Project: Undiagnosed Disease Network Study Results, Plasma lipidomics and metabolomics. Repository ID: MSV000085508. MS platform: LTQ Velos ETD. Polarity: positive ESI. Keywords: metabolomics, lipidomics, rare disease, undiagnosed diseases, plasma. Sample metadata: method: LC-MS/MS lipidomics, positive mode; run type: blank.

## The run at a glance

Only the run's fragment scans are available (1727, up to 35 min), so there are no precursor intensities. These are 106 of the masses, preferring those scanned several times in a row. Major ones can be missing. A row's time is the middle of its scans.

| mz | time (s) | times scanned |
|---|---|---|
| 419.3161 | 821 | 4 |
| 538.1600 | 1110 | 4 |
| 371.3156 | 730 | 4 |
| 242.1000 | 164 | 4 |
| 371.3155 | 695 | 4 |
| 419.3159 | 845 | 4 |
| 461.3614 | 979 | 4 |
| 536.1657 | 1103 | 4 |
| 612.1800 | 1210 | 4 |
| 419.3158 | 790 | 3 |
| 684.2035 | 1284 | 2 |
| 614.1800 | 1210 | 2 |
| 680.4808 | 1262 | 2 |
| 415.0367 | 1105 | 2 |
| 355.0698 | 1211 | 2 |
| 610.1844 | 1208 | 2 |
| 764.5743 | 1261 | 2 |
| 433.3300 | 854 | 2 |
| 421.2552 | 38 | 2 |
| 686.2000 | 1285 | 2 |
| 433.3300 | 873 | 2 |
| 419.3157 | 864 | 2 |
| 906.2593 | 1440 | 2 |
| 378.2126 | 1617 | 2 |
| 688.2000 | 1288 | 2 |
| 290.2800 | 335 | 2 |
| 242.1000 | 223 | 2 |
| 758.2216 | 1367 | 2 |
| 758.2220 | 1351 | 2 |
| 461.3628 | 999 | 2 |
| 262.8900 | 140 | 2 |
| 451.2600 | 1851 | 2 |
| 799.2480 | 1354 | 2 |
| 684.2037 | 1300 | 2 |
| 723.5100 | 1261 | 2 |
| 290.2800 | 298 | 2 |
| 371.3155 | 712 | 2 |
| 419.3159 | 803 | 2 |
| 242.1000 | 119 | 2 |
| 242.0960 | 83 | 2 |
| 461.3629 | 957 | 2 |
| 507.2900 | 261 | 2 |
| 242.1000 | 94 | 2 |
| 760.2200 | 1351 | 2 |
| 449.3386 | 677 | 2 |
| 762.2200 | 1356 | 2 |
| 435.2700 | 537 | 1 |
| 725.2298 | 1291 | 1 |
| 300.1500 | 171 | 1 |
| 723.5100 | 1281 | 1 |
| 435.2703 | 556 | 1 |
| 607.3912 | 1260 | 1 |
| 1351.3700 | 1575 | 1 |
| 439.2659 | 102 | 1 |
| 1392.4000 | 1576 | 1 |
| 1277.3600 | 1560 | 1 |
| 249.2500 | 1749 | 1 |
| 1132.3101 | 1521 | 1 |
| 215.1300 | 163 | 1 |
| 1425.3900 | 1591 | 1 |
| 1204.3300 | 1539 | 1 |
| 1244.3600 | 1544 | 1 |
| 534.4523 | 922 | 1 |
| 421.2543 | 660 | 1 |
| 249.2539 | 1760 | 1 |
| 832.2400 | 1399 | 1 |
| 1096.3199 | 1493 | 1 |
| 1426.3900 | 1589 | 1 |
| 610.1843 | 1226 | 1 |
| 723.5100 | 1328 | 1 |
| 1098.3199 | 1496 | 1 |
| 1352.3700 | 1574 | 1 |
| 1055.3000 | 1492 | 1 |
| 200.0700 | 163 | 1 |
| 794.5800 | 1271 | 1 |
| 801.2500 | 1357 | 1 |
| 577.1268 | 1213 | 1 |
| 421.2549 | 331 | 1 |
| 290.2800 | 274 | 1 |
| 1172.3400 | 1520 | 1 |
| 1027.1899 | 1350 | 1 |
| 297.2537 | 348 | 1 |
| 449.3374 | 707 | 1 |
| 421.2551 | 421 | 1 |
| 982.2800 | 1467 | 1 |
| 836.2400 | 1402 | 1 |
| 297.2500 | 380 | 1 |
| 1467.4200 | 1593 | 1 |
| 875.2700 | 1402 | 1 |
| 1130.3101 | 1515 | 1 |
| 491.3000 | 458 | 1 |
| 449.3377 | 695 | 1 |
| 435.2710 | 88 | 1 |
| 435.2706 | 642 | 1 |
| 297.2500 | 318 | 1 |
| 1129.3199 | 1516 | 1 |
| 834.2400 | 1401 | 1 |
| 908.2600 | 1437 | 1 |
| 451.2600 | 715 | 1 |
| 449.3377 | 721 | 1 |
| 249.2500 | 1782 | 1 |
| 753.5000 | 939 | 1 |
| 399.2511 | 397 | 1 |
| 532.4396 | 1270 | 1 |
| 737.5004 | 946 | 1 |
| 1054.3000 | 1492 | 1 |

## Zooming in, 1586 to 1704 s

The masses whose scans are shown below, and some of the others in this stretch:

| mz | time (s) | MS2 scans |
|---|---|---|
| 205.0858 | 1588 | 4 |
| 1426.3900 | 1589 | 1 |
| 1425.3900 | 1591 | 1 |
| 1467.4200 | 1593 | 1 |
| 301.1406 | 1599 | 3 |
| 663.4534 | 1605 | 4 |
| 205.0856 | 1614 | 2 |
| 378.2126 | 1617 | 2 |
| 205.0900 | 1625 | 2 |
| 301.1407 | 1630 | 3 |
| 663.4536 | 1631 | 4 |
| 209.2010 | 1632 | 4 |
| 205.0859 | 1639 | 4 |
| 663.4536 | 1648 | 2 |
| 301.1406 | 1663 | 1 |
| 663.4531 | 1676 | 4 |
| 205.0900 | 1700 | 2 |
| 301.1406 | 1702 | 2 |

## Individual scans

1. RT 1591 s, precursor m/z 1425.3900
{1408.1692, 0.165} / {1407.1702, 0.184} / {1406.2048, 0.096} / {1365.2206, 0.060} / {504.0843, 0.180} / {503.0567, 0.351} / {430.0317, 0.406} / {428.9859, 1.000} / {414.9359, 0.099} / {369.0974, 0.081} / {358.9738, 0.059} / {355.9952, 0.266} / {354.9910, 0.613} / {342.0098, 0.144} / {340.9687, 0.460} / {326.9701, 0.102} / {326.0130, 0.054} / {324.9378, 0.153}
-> Reads as siloxane background ion. This scan alone may not settle the call.

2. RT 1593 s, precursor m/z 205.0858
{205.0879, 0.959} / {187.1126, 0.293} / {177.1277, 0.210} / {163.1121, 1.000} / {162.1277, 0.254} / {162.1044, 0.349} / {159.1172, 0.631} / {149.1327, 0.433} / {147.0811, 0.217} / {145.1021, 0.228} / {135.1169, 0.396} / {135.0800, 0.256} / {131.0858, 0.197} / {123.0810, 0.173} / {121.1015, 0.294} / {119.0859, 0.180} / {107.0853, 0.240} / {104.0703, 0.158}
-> Best ion formula, uncertain: C12H13O3+. This scan alone may not settle the call.

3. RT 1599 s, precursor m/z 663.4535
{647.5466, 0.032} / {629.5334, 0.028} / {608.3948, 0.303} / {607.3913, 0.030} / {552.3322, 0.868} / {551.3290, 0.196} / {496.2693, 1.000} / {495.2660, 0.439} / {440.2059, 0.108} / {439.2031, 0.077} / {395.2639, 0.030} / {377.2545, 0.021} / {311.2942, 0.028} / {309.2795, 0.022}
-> [M+H]+ of C42H63O4P, probably Tris(2,4-di-tert-butylphenyl)phosphate, CC(C)(C)c1ccc(OP(=O)(Oc2ccc(C(C)(C)C)cc2C(C)(C)C)Oc2ccc(C(C)(C)C)cc2C(C)(C)C)c(C(C)(C)C)c1.
Candidates for C42H63O4P [M+H]+, with the chance of each:
- Tris(2,4-di-tert-butylphenyl)phosphate, CC(C)(C)c1ccc(OP(=O)(Oc2ccc(C(C)(C)C)cc2C(C)(C)C)Oc2ccc(C(C)(C)C)cc2C(C)(C)C)c(C(C)(C)C)c1: 0.81
- something else: 0.19
Fragment ions:
- 608.3948: C38H57O4P+•
- 552.3322: C34H49O4P+•
- 551.3290: C34H48O4P+
- 495.2660: C30H40O4P+
- 439.2031: C26H32O4P+

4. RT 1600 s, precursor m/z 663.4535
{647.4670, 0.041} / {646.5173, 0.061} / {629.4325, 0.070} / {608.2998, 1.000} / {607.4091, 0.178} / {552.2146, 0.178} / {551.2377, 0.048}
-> Composition C42H64O4P+; not identified further. This scan alone may not settle the call. Some main peaks are unassigned, so the spectrum may be mixed.

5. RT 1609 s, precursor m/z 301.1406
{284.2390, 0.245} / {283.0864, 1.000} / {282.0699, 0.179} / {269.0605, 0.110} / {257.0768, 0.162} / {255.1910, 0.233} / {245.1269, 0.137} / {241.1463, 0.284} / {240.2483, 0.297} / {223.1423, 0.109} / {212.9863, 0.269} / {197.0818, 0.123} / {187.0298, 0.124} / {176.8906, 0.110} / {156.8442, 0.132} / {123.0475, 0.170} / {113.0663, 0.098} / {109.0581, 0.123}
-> Best ion formula, uncertain: C16H22NaO4+. This ion alone may not settle the call. Some main peaks are unassigned, so the spectrum may be mixed.

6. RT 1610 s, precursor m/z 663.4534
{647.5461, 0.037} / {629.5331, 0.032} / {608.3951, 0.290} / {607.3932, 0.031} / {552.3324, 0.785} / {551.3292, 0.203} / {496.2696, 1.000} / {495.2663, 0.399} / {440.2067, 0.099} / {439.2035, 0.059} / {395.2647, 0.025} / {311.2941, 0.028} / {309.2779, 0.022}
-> [M+H]+ of C42H63O4P, probably Tris(2,4-di-tert-butylphenyl)phosphate, CC(C)(C)c1ccc(OP(=O)(Oc2ccc(C(C)(C)C)cc2C(C)(C)C)Oc2ccc(C(C)(C)C)cc2C(C)(C)C)c(C(C)(C)C)c1.
Candidates for C42H63O4P [M+H]+, with the chance of each:
- Tris(2,4-di-tert-butylphenyl)phosphate, CC(C)(C)c1ccc(OP(=O)(Oc2ccc(C(C)(C)C)cc2C(C)(C)C)Oc2ccc(C(C)(C)C)cc2C(C)(C)C)c(C(C)(C)C)c1: 0.81
- something else: 0.19
Fragment ions:
- 608.3951: C38H57O4P+•
- 552.3324: C34H49O4P+•
- 551.3292: C34H48O4P+
- 495.2663: C30H40O4P+
- 439.2035: C26H32O4P+

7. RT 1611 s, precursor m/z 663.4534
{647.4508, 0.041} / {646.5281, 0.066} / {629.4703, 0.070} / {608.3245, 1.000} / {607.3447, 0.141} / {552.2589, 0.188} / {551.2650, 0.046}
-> Composition C42H64O4P+; not identified further. This scan alone may not settle the call. Some main peaks are unassigned, so the spectrum may be mixed.

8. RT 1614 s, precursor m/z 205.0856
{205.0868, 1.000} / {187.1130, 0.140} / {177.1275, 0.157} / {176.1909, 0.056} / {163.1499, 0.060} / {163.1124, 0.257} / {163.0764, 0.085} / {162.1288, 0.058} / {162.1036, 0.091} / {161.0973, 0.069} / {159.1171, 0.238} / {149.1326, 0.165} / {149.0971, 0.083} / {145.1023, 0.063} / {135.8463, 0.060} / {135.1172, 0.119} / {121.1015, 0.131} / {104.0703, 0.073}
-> Best ion formula, uncertain: C12H13O3+.

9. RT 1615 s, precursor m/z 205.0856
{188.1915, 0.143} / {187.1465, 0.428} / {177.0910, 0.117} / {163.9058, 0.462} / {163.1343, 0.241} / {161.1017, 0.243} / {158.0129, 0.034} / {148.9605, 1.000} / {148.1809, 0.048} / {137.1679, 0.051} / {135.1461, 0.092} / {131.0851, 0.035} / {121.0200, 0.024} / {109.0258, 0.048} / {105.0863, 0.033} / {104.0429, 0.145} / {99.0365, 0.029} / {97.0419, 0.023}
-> Best ion formula, uncertain: C12H13O3+. This scan alone may not settle the call. Some main peaks are unassigned, so the spectrum may be mixed.

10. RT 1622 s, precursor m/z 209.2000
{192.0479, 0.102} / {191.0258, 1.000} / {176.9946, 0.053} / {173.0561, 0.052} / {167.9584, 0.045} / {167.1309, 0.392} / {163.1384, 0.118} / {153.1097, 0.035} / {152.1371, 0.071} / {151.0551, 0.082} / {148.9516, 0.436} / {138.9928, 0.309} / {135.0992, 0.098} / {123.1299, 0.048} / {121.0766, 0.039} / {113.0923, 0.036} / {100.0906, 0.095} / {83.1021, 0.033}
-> Composition C13H25N2+; not identified further. This scan alone may not settle the call. Some main peaks are unassigned, so the spectrum may be mixed.

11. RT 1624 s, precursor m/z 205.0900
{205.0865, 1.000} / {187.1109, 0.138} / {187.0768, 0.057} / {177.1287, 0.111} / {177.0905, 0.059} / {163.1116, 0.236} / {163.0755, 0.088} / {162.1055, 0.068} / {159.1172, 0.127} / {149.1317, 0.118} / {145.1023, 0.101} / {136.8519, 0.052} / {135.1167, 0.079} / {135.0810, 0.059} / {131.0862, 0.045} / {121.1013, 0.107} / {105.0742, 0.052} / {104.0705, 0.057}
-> No annotation.

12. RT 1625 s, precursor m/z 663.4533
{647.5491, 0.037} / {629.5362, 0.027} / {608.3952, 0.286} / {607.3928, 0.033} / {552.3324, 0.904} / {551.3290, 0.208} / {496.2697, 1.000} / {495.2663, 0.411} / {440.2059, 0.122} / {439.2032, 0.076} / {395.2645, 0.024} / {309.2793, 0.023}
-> [M+H]+ of C42H63O4P, probably Tris(2,4-di-tert-butylphenyl)phosphate, CC(C)(C)c1ccc(OP(=O)(Oc2ccc(C(C)(C)C)cc2C(C)(C)C)Oc2ccc(C(C)(C)C)cc2C(C)(C)C)c(C(C)(C)C)c1. Likely class: Organic phosphoric acids and derivatives.
Candidates for C42H63O4P [M+H]+, with the chance of each:
- Tris(2,4-di-tert-butylphenyl)phosphate, CC(C)(C)c1ccc(OP(=O)(Oc2ccc(C(C)(C)C)cc2C(C)(C)C)Oc2ccc(C(C)(C)C)cc2C(C)(C)C)c(C(C)(C)C)c1: 0.81
- something else: 0.19
Fragment ions:
- 608.3952: C38H57O4P+•
- 552.3324: C34H49O4P+•
- 551.3290: C34H48O4P+
- 495.2663: C30H40O4P+
- 439.2032: C26H32O4P+

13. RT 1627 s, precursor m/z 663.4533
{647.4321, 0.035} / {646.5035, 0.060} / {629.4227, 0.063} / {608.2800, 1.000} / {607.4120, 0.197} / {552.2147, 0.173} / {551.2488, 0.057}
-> Composition C42H64O4P+; not identified further. This scan alone may not settle the call. Some main peaks are unassigned, so the spectrum may be mixed.

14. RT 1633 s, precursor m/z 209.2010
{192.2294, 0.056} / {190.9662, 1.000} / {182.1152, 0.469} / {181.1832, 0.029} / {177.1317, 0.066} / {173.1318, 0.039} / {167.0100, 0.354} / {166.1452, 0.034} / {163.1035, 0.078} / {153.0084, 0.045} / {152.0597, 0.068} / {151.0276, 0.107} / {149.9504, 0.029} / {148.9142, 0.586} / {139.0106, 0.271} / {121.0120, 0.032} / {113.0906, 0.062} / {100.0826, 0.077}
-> Composition C13H25N2+; not identified further. This scan alone may not settle the call. Some main peaks are unassigned, so the spectrum may be mixed.

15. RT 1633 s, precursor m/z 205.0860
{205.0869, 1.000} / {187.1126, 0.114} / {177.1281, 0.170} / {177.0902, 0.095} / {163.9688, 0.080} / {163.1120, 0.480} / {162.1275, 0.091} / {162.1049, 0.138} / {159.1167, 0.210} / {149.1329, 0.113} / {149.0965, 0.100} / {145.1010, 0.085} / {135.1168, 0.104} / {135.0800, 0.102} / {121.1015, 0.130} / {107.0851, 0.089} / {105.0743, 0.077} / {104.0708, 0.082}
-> Best ion formula, uncertain: C12H13O3+. This scan alone may not settle the call.

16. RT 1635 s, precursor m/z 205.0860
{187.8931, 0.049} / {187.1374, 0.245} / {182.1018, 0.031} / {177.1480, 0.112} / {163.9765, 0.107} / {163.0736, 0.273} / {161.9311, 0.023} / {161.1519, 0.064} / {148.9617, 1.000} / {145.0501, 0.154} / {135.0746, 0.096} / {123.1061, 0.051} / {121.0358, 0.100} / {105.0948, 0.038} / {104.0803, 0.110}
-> Best ion formula, uncertain: C12H13O3+. This scan alone may not settle the call. Some main peaks are unassigned, so the spectrum may be mixed.

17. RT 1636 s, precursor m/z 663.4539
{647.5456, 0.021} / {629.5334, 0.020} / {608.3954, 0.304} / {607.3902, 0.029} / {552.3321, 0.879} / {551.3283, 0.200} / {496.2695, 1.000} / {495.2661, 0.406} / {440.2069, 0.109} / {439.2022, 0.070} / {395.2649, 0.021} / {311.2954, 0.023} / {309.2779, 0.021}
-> [M+H]+ of C42H63O4P, probably Tris(2,4-di-tert-butylphenyl)phosphate, CC(C)(C)c1ccc(OP(=O)(Oc2ccc(C(C)(C)C)cc2C(C)(C)C)Oc2ccc(C(C)(C)C)cc2C(C)(C)C)c(C(C)(C)C)c1.
Candidates for C42H63O4P [M+H]+, with the chance of each:
- Tris(2,4-di-tert-butylphenyl)phosphate, CC(C)(C)c1ccc(OP(=O)(Oc2ccc(C(C)(C)C)cc2C(C)(C)C)Oc2ccc(C(C)(C)C)cc2C(C)(C)C)c(C(C)(C)C)c1: 0.82
- something else: 0.18
Fragment ions:
- 608.3954: C38H57O4P+•
- 552.3321: C34H49O4P+•
- 551.3283: C34H48O4P+
- 495.2661: C30H40O4P+
- 439.2022: C26H32O4P+

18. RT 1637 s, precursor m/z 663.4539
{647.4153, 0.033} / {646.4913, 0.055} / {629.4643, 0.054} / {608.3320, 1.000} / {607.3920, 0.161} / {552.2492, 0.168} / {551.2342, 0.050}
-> Composition C42H64O4P+; not identified further. This scan alone may not settle the call. Some main peaks are unassigned, so the spectrum may be mixed.

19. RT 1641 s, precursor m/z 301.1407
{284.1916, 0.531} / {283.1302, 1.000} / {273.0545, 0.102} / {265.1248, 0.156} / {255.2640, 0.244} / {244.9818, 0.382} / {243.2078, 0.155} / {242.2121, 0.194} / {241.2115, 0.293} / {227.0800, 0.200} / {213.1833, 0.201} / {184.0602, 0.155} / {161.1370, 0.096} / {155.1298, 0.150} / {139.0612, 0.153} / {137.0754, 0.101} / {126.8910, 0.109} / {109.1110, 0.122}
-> Composition C16H22NaO4+; not identified further. This ion alone may not settle the call. Some main peaks are unassigned, so the spectrum may be mixed.

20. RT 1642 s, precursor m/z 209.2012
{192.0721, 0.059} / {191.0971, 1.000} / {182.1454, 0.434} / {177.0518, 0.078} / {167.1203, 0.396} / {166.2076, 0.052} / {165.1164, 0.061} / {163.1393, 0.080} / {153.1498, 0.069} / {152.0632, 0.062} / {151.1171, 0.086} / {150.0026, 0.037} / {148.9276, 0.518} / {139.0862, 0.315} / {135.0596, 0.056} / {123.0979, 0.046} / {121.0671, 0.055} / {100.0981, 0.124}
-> Composition C13H25N2+; not identified further. This scan alone may not settle the call. Some main peaks are unassigned, so the spectrum may be mixed.

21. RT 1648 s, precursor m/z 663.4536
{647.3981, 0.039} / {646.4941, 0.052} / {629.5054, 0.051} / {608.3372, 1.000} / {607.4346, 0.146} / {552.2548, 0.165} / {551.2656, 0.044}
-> Composition C42H64O4P+; not identified further. This scan alone may not settle the call. Some main peaks are unassigned, so the spectrum may be mixed.

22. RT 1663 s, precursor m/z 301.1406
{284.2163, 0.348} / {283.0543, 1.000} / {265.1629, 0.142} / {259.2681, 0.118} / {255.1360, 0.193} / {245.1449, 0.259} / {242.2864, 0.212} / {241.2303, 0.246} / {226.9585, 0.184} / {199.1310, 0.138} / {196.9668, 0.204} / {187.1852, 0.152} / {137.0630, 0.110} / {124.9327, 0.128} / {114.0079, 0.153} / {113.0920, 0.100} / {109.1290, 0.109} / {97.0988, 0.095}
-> Best ion formula, uncertain: C16H22NaO4+. This scan alone may not settle the call. Some main peaks are unassigned, so the spectrum may be mixed.

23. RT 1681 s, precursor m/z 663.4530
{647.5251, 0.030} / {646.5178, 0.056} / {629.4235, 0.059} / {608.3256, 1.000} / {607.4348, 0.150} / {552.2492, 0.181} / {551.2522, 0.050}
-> Composition C42H64O4P+; not identified further. This scan alone may not settle the call. Some main peaks are unassigned, so the spectrum may be mixed.

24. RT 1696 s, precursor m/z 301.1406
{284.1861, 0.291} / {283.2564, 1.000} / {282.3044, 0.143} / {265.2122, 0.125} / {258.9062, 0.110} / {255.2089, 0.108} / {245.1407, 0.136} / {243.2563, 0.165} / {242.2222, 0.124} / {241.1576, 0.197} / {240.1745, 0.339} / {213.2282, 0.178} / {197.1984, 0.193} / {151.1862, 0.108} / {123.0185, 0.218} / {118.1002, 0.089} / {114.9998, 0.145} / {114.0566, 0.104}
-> Best ion formula, uncertain: C16H22NaO4+. Some main peaks are unassigned, so the spectrum may be mixed.

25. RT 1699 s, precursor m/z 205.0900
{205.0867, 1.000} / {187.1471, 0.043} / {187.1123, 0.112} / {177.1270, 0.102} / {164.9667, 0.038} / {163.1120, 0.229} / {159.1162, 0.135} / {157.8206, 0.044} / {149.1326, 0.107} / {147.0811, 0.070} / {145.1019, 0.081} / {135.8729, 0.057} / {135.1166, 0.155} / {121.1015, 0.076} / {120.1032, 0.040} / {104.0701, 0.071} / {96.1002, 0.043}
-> By mass alone: 159.1162 C12H15+.

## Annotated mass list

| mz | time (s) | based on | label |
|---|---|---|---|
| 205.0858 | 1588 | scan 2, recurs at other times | tentatively C12H13O3+ (perhaps background, or a peak's tail) |
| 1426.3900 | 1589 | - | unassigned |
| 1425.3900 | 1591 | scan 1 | probably a siloxane background ion |
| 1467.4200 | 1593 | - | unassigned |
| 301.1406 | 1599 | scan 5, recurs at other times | tentatively C16H22NaO4+ (the spectrum may be mixed) (perhaps background, or a peak's tail) |
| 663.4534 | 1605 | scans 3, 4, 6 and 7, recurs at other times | likely Tris(2,4-di-tert-butylphenyl)phosphate, C42H63O4P [M+H]+, usually a lab contaminant (perhaps background, or a peak's tail) |
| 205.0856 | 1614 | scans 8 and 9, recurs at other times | tentatively C12H13O3+ (perhaps background, or a peak's tail) |
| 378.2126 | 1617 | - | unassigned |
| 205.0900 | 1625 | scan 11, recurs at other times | unassigned (perhaps background, or a peak's tail) |
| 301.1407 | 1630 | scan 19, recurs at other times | probably C16H22NaO4+ (the spectrum may be mixed) (perhaps background, or a peak's tail) |
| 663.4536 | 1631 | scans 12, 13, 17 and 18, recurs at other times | likely Tris(2,4-di-tert-butylphenyl)phosphate, C42H63O4P [M+H]+, usually a lab contaminant (perhaps background, or a peak's tail) |
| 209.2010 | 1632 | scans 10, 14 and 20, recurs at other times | probably C13H25N2+ (the spectrum may be mixed) (perhaps background, or a peak's tail) |
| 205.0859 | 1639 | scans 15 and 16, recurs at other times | tentatively C12H13O3+ (perhaps background, or a peak's tail) |
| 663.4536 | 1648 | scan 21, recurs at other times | probably C42H64O4P+ (the spectrum may be mixed) (perhaps background, or a peak's tail) |
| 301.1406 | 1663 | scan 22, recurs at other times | tentatively C16H22NaO4+ (the spectrum may be mixed) (perhaps background, or a peak's tail) |
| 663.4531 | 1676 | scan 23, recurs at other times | probably C42H64O4P+ (the spectrum may be mixed) (perhaps background, or a peak's tail) |
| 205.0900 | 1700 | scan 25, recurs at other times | unassigned (perhaps background, or a peak's tail) |
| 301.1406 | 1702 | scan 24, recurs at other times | tentatively C16H22NaO4+ (the spectrum may be mixed) (perhaps background, or a peak's tail) |